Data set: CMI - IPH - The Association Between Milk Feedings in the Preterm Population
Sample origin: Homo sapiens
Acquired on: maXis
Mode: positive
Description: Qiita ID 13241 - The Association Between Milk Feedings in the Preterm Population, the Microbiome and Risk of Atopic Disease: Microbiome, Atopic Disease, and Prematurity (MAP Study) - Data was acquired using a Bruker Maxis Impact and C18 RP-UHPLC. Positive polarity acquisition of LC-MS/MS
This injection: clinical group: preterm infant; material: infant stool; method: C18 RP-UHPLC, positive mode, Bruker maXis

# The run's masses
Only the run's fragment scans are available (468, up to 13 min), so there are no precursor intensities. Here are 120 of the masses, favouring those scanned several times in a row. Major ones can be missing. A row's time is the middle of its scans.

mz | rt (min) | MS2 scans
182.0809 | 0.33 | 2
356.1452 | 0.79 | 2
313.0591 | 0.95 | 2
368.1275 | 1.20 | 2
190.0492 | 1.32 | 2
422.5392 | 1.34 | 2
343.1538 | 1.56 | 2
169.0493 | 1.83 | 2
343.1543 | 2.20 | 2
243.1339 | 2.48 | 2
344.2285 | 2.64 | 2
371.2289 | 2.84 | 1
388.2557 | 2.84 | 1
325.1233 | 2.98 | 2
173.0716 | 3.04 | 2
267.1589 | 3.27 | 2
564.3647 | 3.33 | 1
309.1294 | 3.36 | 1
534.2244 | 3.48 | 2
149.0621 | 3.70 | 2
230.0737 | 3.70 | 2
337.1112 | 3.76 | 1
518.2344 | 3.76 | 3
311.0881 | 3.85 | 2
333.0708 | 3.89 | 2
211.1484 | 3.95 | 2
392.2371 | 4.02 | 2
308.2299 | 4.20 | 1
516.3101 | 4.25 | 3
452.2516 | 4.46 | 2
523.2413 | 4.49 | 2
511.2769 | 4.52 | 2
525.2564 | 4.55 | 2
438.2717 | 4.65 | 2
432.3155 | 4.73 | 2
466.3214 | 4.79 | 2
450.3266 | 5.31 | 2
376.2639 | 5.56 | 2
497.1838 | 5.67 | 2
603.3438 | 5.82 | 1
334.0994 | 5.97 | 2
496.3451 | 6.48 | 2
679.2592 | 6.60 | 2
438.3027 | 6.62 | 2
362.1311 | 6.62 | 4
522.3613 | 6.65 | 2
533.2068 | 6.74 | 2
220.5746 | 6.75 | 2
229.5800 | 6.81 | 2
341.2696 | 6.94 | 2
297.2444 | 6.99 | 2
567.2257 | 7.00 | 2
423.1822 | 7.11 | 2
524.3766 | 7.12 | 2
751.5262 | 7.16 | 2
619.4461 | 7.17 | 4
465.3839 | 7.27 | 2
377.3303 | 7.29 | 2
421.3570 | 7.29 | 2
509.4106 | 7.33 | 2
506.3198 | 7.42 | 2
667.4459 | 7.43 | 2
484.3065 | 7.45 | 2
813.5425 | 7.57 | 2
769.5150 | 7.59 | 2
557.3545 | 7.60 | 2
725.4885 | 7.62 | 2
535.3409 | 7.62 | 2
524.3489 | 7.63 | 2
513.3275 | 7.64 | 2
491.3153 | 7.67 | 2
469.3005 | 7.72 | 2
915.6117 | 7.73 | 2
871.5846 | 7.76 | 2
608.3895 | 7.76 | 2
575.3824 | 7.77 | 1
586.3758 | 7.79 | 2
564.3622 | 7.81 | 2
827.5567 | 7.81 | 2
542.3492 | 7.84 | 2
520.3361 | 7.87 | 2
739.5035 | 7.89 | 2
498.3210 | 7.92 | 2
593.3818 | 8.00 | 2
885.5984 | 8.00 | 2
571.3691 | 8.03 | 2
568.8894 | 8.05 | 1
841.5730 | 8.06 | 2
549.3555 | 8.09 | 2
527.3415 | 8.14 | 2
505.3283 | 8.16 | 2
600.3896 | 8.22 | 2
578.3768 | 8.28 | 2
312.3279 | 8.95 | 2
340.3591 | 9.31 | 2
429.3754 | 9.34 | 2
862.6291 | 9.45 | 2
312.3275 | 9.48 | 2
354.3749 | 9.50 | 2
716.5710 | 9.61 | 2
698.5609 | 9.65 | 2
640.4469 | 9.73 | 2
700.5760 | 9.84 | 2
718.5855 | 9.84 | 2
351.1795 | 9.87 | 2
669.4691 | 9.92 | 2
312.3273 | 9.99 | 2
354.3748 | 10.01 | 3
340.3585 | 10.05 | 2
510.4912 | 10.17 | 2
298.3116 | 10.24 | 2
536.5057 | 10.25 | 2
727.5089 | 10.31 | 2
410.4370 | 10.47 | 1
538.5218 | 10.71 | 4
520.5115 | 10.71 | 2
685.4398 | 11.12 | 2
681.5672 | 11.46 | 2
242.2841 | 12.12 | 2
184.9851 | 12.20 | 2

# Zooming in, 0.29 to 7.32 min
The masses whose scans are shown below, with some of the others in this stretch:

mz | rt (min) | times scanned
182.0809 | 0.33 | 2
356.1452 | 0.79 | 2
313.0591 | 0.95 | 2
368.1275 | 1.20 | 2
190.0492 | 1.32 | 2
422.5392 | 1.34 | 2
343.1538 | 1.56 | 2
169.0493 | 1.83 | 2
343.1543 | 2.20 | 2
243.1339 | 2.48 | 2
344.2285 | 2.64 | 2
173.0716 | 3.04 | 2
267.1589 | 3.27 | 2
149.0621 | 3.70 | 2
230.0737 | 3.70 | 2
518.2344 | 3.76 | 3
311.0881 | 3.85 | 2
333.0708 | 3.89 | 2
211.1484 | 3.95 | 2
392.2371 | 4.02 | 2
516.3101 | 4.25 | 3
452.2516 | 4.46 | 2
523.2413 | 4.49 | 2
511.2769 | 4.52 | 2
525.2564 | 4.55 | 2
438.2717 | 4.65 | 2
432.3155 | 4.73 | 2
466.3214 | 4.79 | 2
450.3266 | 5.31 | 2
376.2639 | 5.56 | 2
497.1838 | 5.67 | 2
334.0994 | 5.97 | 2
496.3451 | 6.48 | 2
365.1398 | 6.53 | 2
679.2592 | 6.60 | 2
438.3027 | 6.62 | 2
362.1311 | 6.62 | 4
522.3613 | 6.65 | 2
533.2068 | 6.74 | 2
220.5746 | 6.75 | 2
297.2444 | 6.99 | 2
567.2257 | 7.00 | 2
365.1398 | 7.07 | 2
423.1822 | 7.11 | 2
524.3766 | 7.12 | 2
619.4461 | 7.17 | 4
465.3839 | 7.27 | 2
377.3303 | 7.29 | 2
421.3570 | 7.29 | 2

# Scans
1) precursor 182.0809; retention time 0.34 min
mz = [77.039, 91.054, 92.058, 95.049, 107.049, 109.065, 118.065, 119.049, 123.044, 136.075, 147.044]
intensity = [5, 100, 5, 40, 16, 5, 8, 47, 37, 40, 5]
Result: [M+H]+ of C9H11NO3, probably Tyrosine, NC(Cc1ccc(O)cc1)C(=O)O. Confidence 0.90. Class: Carboxylic acids and derivatives.
Ranked candidates for C9H11NO3 [M+H]+: Tyrosine, NC(Cc1ccc(O)cc1)C(=O)O 90% | other 10%
Peak assignments: 147.044 = C9H7O2+ (loss of H2O + NH3) | 136.075 = C8H10NO+ tyrosine immonium | 123.044 = C7H7O2+ (loss of C2H5NO) | 119.049 = C8H7O+ (loss of CH5NO2) | 118.065 = C8H8N+ (loss of CH2O2 + H2O) | 109.065 = C7H9O+ from *Cc1ccc(O)cc1 | 107.049 = C7H7O+ hydroxybenzyl | 95.049 = C6H7O+ from *c1ccc(O)cc1 | 91.054 = C7H7+ benzyl/tropylium | 77.039 = C6H5+ phenyl

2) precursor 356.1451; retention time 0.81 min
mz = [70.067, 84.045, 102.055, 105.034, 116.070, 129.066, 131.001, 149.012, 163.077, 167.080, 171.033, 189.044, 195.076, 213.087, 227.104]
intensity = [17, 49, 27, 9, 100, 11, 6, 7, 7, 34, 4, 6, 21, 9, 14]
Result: Ion C15H22N3O7+, likely [M+H]+ of C15H21N3O7; structure open. Confidence 0.71.
Ranked candidates: Glu-Glu-Pro, NC(CCC(=O)O)C(=O)NC(CCC(=O)O)C(=O)N1CCCC1C(=O)O as [M+H-H2O]+ 18% | O=C(O)CCC(NC(=O)C1CCC(=O)N1)C(=O)N1CCCC1C(=O)O as [M+H]+ (in silico) 13% | other 69%
Peak assignments: 227.104 = C10H15N2O4+ | 213.087 = C9H13N2O4+ | 195.076 = C9H11N2O3+ | 163.077 = C10H11O2+ | 129.066 = C5H9N2O2+ | 116.070 = C5H10NO2+ | 105.034 = C7H5O+ | 102.055 = C4H8NO2+ | 84.045 = C4H6NO+ | 70.067 = C4H8N+

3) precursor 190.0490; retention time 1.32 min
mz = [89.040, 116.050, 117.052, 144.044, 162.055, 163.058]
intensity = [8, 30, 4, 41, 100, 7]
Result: [M+H]+ of C10H7NO3, probably Kynurenic acid, O=C(O)c1cc(=O)c2ccccc2[nH]1. Confidence 0.79. Class: Quinolines and derivatives.
Ranked candidates for C10H7NO3 [M+H]+: Kynurenic acid, O=C(O)c1cc(=O)c2ccccc2[nH]1 79% | 8-hydroxy-2-quinolinecarboxylic acid, O=C(O)c1ccc2cccc(O)c2n1 5% | other 16%
Peak assignments: 162.055 = C9H8NO2+ (loss of CO) | 144.044 = C9H6NO+ (loss of CH2O2) | 116.050 = C8H6N+ (loss of C2H2O3) | 89.040 = C7H5+

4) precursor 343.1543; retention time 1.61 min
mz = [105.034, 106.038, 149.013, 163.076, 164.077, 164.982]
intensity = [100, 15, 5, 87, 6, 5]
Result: [M+H]+ of C20H22O5; probably Di(propylene glycol) dibenzoate, CC(COCC(C)OC(=O)c1ccccc1)OC(=O)c1ccccc1 or a near isomer. Confidence 0.83. Class: Benzene and substituted derivatives.
Ranked candidates for C20H22O5 [M+H]+: Di(propylene glycol) dibenzoate, CC(COCC(C)OC(=O)c1ccccc1)OC(=O)c1ccccc1 41% | 2-(2-benzoyloxypropoxy)propyl benzoate, CC(COC(=O)c1ccccc1)OCC(C)OC(=O)c1ccccc1 11% | 3-(3-benzoyloxypropoxy)propyl benzoate, O=C(OCCCOCCCOC(=O)c1ccccc1)c1ccccc1 10% | 2-(1-benzoyloxypropan-2-yloxy)propyl benzoate, CC(COC(=O)c1ccccc1)OC(C)COC(=O)c1ccccc1 9% | other 29%
Peak assignments: 163.076 = C10H11O2+ | 105.034 = C7H5O+

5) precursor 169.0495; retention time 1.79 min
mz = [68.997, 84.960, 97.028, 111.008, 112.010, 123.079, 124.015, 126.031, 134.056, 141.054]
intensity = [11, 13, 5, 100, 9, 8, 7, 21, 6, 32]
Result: Tentatively 2,6-Dimethoxyquinone, COC1=CC(=O)C=C(OC)C1=O (C8H8O4, [M+H]+). Confidence 0.60. Class: Organooxygen compounds.
Ranked candidates for C8H8O4 [M+H]+: 2,6-Dimethoxyquinone, COC1=CC(=O)C=C(OC)C1=O 60% | 2,5-Dimethoxy-1,4-benzoquinone, COC1=CC(=O)C(OC)=CC1=O 14% | 4,5-dimethoxycyclohexa-3,5-diene-1,2-dione, COC1=CC(=O)C(=O)C=C1OC 5% | 3,5-dimethoxycyclohexa-3,5-diene-1,2-dione, COC1=CC(=O)C(=O)C(OC)=C1 4% | other 17%
Peak assignments: 141.054 = C7H9O3+ (loss of CO) | 111.008 = C5H3O3+ (loss of C3H6O) | 97.028 = C5H5O2+ (loss of C3H4O2) | 68.997 = C3HO2+

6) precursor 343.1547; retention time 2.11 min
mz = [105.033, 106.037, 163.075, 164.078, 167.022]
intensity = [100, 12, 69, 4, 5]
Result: [M+H]+ of C20H22O5; probably Di(propylene glycol) dibenzoate, CC(COCC(C)OC(=O)c1ccccc1)OC(=O)c1ccccc1 or a near isomer. Confidence 0.83. Class: Benzene and substituted derivatives.
Ranked candidates for C20H22O5 [M+H]+: Di(propylene glycol) dibenzoate, CC(COCC(C)OC(=O)c1ccccc1)OC(=O)c1ccccc1 41% | 2-(2-benzoyloxypropoxy)propyl benzoate, CC(COC(=O)c1ccccc1)OCC(C)OC(=O)c1ccccc1 11% | 3-(3-benzoyloxypropoxy)propyl benzoate, O=C(OCCCOCCCOC(=O)c1ccccc1)c1ccccc1 10% | 2-(1-benzoyloxypropan-2-yloxy)propyl benzoate, CC(COC(=O)c1ccccc1)OC(C)COC(=O)c1ccccc1 9% | other 29%
Peak assignments: 163.075 = C10H11O2+ | 105.033 = C7H5O+

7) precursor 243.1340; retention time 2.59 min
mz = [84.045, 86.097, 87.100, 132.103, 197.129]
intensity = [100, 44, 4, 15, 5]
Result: Ion C11H19N2O4+, likely [M+H]+ of C11H18N2O4; structure open. Confidence 0.83. Class: Carboxylic acids and derivatives.
Ranked candidates for C11H18N2O4 [M+H]+: Pyroglutamylleucine, CC(C)CC(NC(=O)C1CCC(=O)N1)C(=O)O 26% | other 74%
Peak assignments: 197.129 = C10H17N2O2+ (loss of CH2O2) | 132.103 = C6H14NO2+ | 86.097 = C5H12N+ | 84.045 = C4H6NO+

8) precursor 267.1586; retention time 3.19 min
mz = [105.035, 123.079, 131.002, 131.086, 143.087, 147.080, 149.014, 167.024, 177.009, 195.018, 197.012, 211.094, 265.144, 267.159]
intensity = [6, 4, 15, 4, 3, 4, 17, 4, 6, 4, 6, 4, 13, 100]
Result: Ion formula C13H24NaO4+; adduct and structure open. This scan alone may not settle the call.

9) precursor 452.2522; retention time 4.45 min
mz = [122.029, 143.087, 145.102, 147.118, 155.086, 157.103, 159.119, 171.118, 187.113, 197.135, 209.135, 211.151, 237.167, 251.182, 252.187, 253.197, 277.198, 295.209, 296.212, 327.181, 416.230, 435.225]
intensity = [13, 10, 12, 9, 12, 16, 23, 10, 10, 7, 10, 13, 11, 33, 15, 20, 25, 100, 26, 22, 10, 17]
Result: Ion C24H38NO5S+, likely [M+H]+ of C24H37NO5S; structure open. Confidence 0.75. Class: Steroids and steroid derivatives.
Peak assignments: 435.225 = C24H35O5S+ (loss of NH3) | 416.230 = C24H34NO3S+ (loss of 2 H2O) | 327.181 = C21H27OS+ | 187.113 = C13H15O+ | 171.118 = C13H15+ | 159.119 = C12H15+ | 157.103 = C12H13+ | 155.086 = C12H11+ | 147.118 = C11H15+ | 145.102 = C11H13+ | 143.087 = C11H11+ | 122.029 = C3H8NO2S+

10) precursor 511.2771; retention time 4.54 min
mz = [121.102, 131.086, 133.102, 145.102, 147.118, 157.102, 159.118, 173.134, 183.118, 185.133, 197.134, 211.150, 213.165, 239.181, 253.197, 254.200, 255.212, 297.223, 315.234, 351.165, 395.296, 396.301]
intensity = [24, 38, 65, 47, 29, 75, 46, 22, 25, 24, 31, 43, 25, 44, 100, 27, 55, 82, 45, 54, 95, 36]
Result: Best ion formula, uncertain: C27H43O7S+. This scan alone may not settle the call. Confidence 0.69.
Peak assignments: 395.296 = C24H43O2S+ | 351.165 = C19H27O4S+ | 255.212 = C19H27+ | 213.165 = C16H21+ | 197.134 = C15H17+ | 185.133 = C14H17+ | 183.118 = C14H15+ | 173.134 = C13H17+ | 159.118 = C12H15+ | 157.102 = C12H13+ | 147.118 = C11H15+ | 145.102 = C11H13+ | 133.102 = C10H13+ | 131.086 = C10H11+ | 121.102 = C9H13+

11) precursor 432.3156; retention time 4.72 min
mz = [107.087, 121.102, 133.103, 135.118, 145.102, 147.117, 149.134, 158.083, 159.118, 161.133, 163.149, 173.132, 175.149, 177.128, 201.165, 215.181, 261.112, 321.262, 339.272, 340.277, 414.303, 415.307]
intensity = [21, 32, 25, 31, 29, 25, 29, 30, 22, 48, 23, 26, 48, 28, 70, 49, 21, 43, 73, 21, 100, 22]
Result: [M+H-H2O]+ of C26H43NO5; a weak lead is glycodeoxycholic acid, CC(CCC(=O)NCC(=O)O)C1CCC2C3CCC4CC(O)CCC4(C)C3CC(O)C12C or something close to it. This scan alone may not settle the call. Confidence 0.54.
Ranked candidates for C26H43NO5 [M+H-H2O]+: glycodeoxycholic acid, CC(CCC(=O)NCC(=O)O)C1CCC2C3CCC4CC(O)CCC4(C)C3CC(O)C12C 35% | other 65%
Peak assignments: 414.303 = C26H40NO3+ (loss of H2O) | 339.272 = C24H35O+ (loss of C2H7NO3) | 321.262 = C24H33+ | 261.112 = C15H17O4+ | 215.181 = C16H23+ | 201.165 = C15H21+ | 177.128 = C12H17O+ | 175.149 = C13H19+ | 173.132 = C13H17+ | 163.149 = C12H19+ | 161.133 = C12H17+ | 159.118 = C12H15+ | 158.083 = C7H12NO3+ | 149.134 = C11H17+ | 147.117 = C11H15+ | 145.102 = C11H13+ | 135.118 = C10H15+ | 133.103 = C10H13+ | 121.102 = C9H13+ | 107.087 = C8H11+

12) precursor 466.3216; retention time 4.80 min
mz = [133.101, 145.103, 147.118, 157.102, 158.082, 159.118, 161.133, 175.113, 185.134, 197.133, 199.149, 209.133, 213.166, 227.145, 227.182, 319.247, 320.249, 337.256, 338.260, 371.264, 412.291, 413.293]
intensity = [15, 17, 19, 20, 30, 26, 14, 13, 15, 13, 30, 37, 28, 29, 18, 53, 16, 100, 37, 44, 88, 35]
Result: [M+H]+ of C26H43NO6, probably glycocholic acid, CC(CCC(=O)NCC(=O)O)C1CCC2C3C(O)CC4CC(O)CCC4(C)C3CC(O)C12C. Confidence 0.83. Class: Steroids and steroid derivatives. This scan alone may not settle the call.
Ranked candidates for C26H43NO6 [M+H]+: glycocholic acid, CC(CCC(=O)NCC(=O)O)C1CCC2C3C(O)CC4CC(O)CCC4(C)C3CC(O)C12C 83% | other 17%
Peak assignments: 319.247 = C17H35O5+ | 227.182 = C17H23+ | 227.145 = C16H19O+ | 213.166 = C16H21+ | 209.133 = C16H17+ | 199.149 = C15H19+ | 197.133 = C15H17+ | 185.134 = C14H17+ | 175.113 = C12H15O+ | 161.133 = C12H17+ | 159.118 = C12H15+ | 158.082 = C7H12NO3+ from *C(C)CCC(=O)NCC(=O)O | 157.102 = C12H13+ | 147.118 = C11H15+ | 145.103 = C11H13+ | 133.101 = C10H13+

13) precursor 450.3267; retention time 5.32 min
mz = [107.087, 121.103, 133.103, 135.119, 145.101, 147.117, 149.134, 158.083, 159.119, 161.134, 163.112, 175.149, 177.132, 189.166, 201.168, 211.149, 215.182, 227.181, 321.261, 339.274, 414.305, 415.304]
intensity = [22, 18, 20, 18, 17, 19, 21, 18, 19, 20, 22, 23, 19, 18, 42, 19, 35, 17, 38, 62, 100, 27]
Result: [M+H]+ of C26H43NO5, probably Glycoursodeoxycholic acid, CC(CCC(=O)NCC(=O)O)C1CCC2C3C(O)CC4CC(O)CCC4(C)C3CCC12C. Confidence 0.82. Class: Steroids and steroid derivatives.
Ranked candidates for C26H43NO5 [M+H]+: Glycoursodeoxycholic acid, CC(CCC(=O)NCC(=O)O)C1CCC2C3C(O)CC4CC(O)CCC4(C)C3CCC12C 82% | glycodeoxycholic acid, CC(CCC(=O)NCC(=O)O)C1CCC2C3CCC4CC(O)CCC4(C)C3CC(O)C12C 3% | other 15%
Peak assignments: 414.305 = C26H40NO3+ (loss of 2 H2O) | 227.181 = C17H23+ | 215.182 = C16H23+ | 211.149 = C16H19+ | 189.166 = C14H21+ | 175.149 = C13H19+ | 163.112 = C11H15O+ | 161.134 = C12H17+ | 159.119 = C12H15+ | 158.083 = C7H12NO3+ from *C(C)CCC(=O)NCC(=O)O | 149.134 = C11H17+ | 147.117 = C11H15+ | 145.101 = C11H13+ | 135.119 = C10H15+ | 133.103 = C10H13+ | 121.103 = C9H13+ | 107.087 = C8H11+

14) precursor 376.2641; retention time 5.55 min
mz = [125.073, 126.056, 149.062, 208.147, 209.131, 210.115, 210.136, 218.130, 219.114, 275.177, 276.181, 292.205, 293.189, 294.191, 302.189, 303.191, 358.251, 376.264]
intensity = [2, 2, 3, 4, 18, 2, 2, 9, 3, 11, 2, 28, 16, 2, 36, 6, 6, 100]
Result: [M+H]+ of C21H33N3O3, probably CC(C)(C)C(=O)Nc1cc(NC(=O)C(C)(C)C)cc(NC(=O)C(C)(C)C)c1. Confidence 0.70. Class: Benzene and substituted derivatives.
Ranked candidates for C21H33N3O3 [M+H]+: CC(C)(C)C(=O)Nc1cc(NC(=O)C(C)(C)C)cc(NC(=O)C(C)(C)C)c1 70% | other 30%
Peak assignments: 376.264 = precursor | 358.251 = C21H32N3O2+ (loss of H2O) | 302.189 = C17H24N3O2+ (loss of C4H10O) | 275.177 = C16H23N2O2+ from *c1cc(NC(=O)C(C)(C)C)cc(NC(=O)C(C)(C)C)c1 | 219.114 = C12H15N2O2+ | 218.130 = C12H16N3O+ | 210.115 = C11H16NO3+ | 209.131 = C11H17N2O2+ | 149.062 = C9H9O2+ | 126.056 = C6H8NO2+ | 125.073 = C6H9N2O+

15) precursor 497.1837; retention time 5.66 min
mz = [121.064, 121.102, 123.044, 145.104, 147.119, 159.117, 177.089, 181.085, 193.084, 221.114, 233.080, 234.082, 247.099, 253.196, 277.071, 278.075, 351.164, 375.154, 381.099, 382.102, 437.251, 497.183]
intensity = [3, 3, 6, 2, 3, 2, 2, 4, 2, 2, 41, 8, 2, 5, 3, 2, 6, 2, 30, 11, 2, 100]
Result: Ion C25H30NaO9+, likely [M+Na]+ of C25H30O9; structure open. Confidence 0.83. Class: Benzene and substituted derivatives. This scan alone may not settle the call.
Peak assignments: 497.183 = precursor | 381.099 = C19H18NaO7+ | 375.154 = C22H24NaO4+ | 247.099 = C14H15O4+ | 221.114 = C11H18NaO3+ | 177.089 = C9H14NaO2+ | 121.102 = C9H13+

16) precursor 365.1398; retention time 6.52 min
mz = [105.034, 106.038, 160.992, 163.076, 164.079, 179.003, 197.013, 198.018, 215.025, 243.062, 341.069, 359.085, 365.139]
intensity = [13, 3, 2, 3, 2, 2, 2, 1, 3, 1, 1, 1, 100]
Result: Tentatively Di(propylene glycol) dibenzoate, CC(COCC(C)OC(=O)c1ccccc1)OC(=O)c1ccccc1 (C20H22O5, [M+Na]+). Confidence 0.51. Class: Benzene and substituted derivatives. This scan alone may not settle the call.
Ranked candidates for C20H22O5 [M+Na]+: Di(propylene glycol) dibenzoate, CC(COCC(C)OC(=O)c1ccccc1)OC(=O)c1ccccc1 51% | 2-(2-benzoyloxypropoxy)propyl benzoate, CC(COC(=O)c1ccccc1)OCC(C)OC(=O)c1ccccc1 13% | 2-(1-benzoyloxypropan-2-yloxy)propyl benzoate, CC(COC(=O)c1ccccc1)OC(C)COC(=O)c1ccccc1 6% | other 30%
Peak assignments: 365.139 = precursor | 243.062 = C12H12NaO4+ | 163.076 = C10H11O2+ | 105.034 = C7H5O+

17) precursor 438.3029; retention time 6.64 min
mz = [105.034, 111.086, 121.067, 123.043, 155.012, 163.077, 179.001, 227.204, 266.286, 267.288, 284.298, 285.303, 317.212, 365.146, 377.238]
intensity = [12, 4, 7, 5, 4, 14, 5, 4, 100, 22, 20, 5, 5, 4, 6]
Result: Ion C21H45NO6P+, likely [M+H]+ of C21H44NO6P; structure open. Confidence 0.89. Class: Glycerophospholipids. This scan alone may not settle the call.
Peak assignments: 284.298 = C18H38NO+ | 266.286 = C18H36N+ | 163.077 = C10H11O2+ | 123.043 = C7H7O2+ | 121.067 = C8H9O+ | 105.034 = C7H5O+

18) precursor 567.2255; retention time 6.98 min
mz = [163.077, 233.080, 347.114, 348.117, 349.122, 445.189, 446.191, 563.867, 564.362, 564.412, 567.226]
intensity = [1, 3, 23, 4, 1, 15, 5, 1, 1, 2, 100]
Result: Ion C29H36NaO10+, likely [M+Na]+ of C29H36O10; structure open. This scan alone may not settle the call. Confidence 0.73.
Peak assignments: 567.226 = precursor | 163.077 = C10H11O2+

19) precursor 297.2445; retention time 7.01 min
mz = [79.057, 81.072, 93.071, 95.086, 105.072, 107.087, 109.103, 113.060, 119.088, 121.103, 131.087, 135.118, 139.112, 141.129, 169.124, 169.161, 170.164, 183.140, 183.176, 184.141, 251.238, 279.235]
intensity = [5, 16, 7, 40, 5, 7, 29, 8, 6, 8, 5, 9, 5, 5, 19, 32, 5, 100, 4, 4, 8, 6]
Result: Best ion formula, uncertain: C18H33O3+. Confidence 0.90.
Peak assignments: 279.235 = C18H31O2+ (loss of H2O) | 251.238 = C17H31O+ (loss of CH2O2) | 183.176 = C12H23O+ | 183.140 = C11H19O2+ | 169.161 = C11H21O+ | 169.124 = C10H17O2+ | 141.129 = C9H17O+ | 139.112 = C9H15O+ | 135.118 = C10H15+ | 131.087 = C10H11+ | 121.103 = C9H13+ | 113.060 = C6H9O2+ | 109.103 = C8H13+ | 107.087 = C8H11+ | 105.072 = C8H9+ | 95.086 = C7H11+ | 93.071 = C7H9+ | 81.072 = C6H9+

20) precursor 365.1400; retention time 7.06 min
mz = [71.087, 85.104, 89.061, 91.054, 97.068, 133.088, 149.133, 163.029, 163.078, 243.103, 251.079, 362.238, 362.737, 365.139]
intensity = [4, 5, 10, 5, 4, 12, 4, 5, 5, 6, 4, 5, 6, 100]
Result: [M+Na]+ of C20H22O5; a weak lead is Di(propylene glycol) dibenzoate, CC(COCC(C)OC(=O)c1ccccc1)OC(=O)c1ccccc1 or something close to it. Another ion of the same compound would help confirm this. Confidence 0.57.
Peak assignments: 365.139 = precursor | 243.103 = C15H15O3+ | 149.133 = C11H17+ | 91.054 = C7H7+ | 71.087 = C5H11+

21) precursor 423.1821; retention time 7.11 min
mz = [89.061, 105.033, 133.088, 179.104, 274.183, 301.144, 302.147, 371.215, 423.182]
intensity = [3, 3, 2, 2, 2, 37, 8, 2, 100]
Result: Ion C23H28NaO6+, likely [M+Na]+ of C23H28O6; structure open. Confidence 0.85. Class: Benzene and substituted derivatives. This scan alone may not settle the call.
Ranked candidates for C23H28O6 [M+Na]+: 2-[2-(2-benzoyloxypropoxy)propoxy]propyl benzoate, CC(COC(=O)c1ccccc1)OCC(C)OCC(C)OC(=O)c1ccccc1 22% | [1-benzoyloxy-2-hydroxy-3-(1-hydroxyethyl)heptyl] benzoate, CCCCC(C(C)O)C(O)C(OC(=O)c1ccccc1)OC(=O)c1ccccc1 5% | (1-benzoyloxy-3,5-dihydroxy-4,4-dimethylheptyl) benzoate, CCC(O)C(C)(C)C(O)CC(OC(=O)c1ccccc1)OC(=O)c1ccccc1 5% | 3-[3-(3-benzoyloxypropoxy)propoxy]propyl benzoate, O=C(OCCCOCCCOCCCOC(=O)c1ccccc1)c1ccccc1 4% | (1-benzoyloxy-4-ethyl-3,5-dihydroxyheptyl) benzoate, CCC(O)C(CC)C(O)CC(OC(=O)c1ccccc1)OC(=O)c1ccccc1 4% | other 60%
Peak assignments: 423.182 = precursor | 179.104 = C9H16NaO2+

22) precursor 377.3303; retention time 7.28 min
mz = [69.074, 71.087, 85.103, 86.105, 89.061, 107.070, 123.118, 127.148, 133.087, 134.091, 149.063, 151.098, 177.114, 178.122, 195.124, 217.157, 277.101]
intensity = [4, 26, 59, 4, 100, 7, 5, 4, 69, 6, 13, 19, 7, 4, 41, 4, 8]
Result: Best ion formula, uncertain: C21H45O5+. This scan alone may not settle the call. Confidence 0.74.
Ranked candidates for C21H44O5 [M+H]+: 2-[2-[2-(2-tridecoxyethoxy)ethoxy]ethoxy]ethanol, CCCCCCCCCCCCCOCCOCCOCCOCCO 28% | other 72%
Peak assignments: 195.124 = C8H19O5+ | 151.098 = C6H15O4+ | 127.148 = C9H19+ | 123.118 = C9H15+ | 107.070 = C4H11O3+ | 85.103 = C6H13+ | 71.087 = C5H11+

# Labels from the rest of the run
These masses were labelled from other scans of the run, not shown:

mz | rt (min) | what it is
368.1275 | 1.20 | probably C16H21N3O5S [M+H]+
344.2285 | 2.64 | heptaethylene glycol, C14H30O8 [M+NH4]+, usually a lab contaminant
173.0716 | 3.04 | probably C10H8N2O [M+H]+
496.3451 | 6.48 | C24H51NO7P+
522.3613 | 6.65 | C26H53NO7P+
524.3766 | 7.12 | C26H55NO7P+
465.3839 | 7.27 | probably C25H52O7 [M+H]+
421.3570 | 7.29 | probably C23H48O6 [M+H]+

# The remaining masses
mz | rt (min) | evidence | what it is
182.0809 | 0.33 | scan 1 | likely Tyrosine, C9H11NO3 [M+H]+
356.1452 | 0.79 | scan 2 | probably C15H21N3O7 [M+H]+
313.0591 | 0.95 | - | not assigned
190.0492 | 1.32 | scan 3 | likely Kynurenic acid, C10H7NO3 [M+H]+
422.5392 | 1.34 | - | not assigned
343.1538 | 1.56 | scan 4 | likely Di(propylene glycol) dibenzoate or an isomer, C20H22O5 [M+H]+, usually a lab contaminant
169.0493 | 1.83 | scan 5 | tentatively 2,6-Dimethoxyquinone, C8H8O4 [M+H]+
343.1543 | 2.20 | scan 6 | likely Di(propylene glycol) dibenzoate or an isomer, C20H22O5 [M+H]+, usually a lab contaminant
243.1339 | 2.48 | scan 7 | probably C11H18N2O4 [M+H]+
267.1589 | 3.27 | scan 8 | probably C13H24NaO4+
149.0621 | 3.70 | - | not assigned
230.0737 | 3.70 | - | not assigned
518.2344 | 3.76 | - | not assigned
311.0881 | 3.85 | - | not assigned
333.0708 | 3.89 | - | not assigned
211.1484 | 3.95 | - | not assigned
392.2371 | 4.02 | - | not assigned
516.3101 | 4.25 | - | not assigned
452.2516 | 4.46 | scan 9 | probably C24H37NO5S [M+H]+
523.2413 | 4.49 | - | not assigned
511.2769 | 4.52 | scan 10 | tentatively C27H43O7S+
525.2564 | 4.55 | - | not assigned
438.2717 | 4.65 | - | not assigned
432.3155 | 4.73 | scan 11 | tentatively glycodeoxycholic acid or an isomer, C26H43NO5 [M+H-H2O]+
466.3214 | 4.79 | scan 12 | likely glycocholic acid, C26H43NO6 [M+H]+
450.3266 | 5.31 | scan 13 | likely Glycoursodeoxycholic acid, C26H43NO5 [M+H]+
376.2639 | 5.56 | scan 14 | likely CC(C)(C)C(=O)Nc1cc(NC(=O)C(C)(C)C)cc(NC(=O)C(C)(C)C)c1, C21H33N3O3 [M+H]+, usually a lab contaminant
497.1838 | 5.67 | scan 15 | probably C25H30O9 [M+Na]+
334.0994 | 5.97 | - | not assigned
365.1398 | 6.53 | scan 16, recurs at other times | tentatively Di(propylene glycol) dibenzoate, C20H22O5 [M+Na]+, usually a lab contaminant (perhaps background, or a peak's tail)
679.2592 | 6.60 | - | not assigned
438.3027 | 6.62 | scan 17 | probably C21H44NO6P [M+H]+
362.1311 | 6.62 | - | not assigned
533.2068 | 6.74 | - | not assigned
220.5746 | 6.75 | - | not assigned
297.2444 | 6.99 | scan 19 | tentatively C18H33O3+
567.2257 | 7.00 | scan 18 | probably C29H36O10 [M+Na]+
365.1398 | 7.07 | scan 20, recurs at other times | tentatively Di(propylene glycol) dibenzoate or an isomer, C20H22O5 [M+Na]+, usually a lab contaminant (perhaps background, or a peak's tail)
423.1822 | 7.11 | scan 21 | probably C23H28O6 [M+Na]+
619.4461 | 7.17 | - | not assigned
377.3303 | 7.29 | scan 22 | tentatively C21H45O5+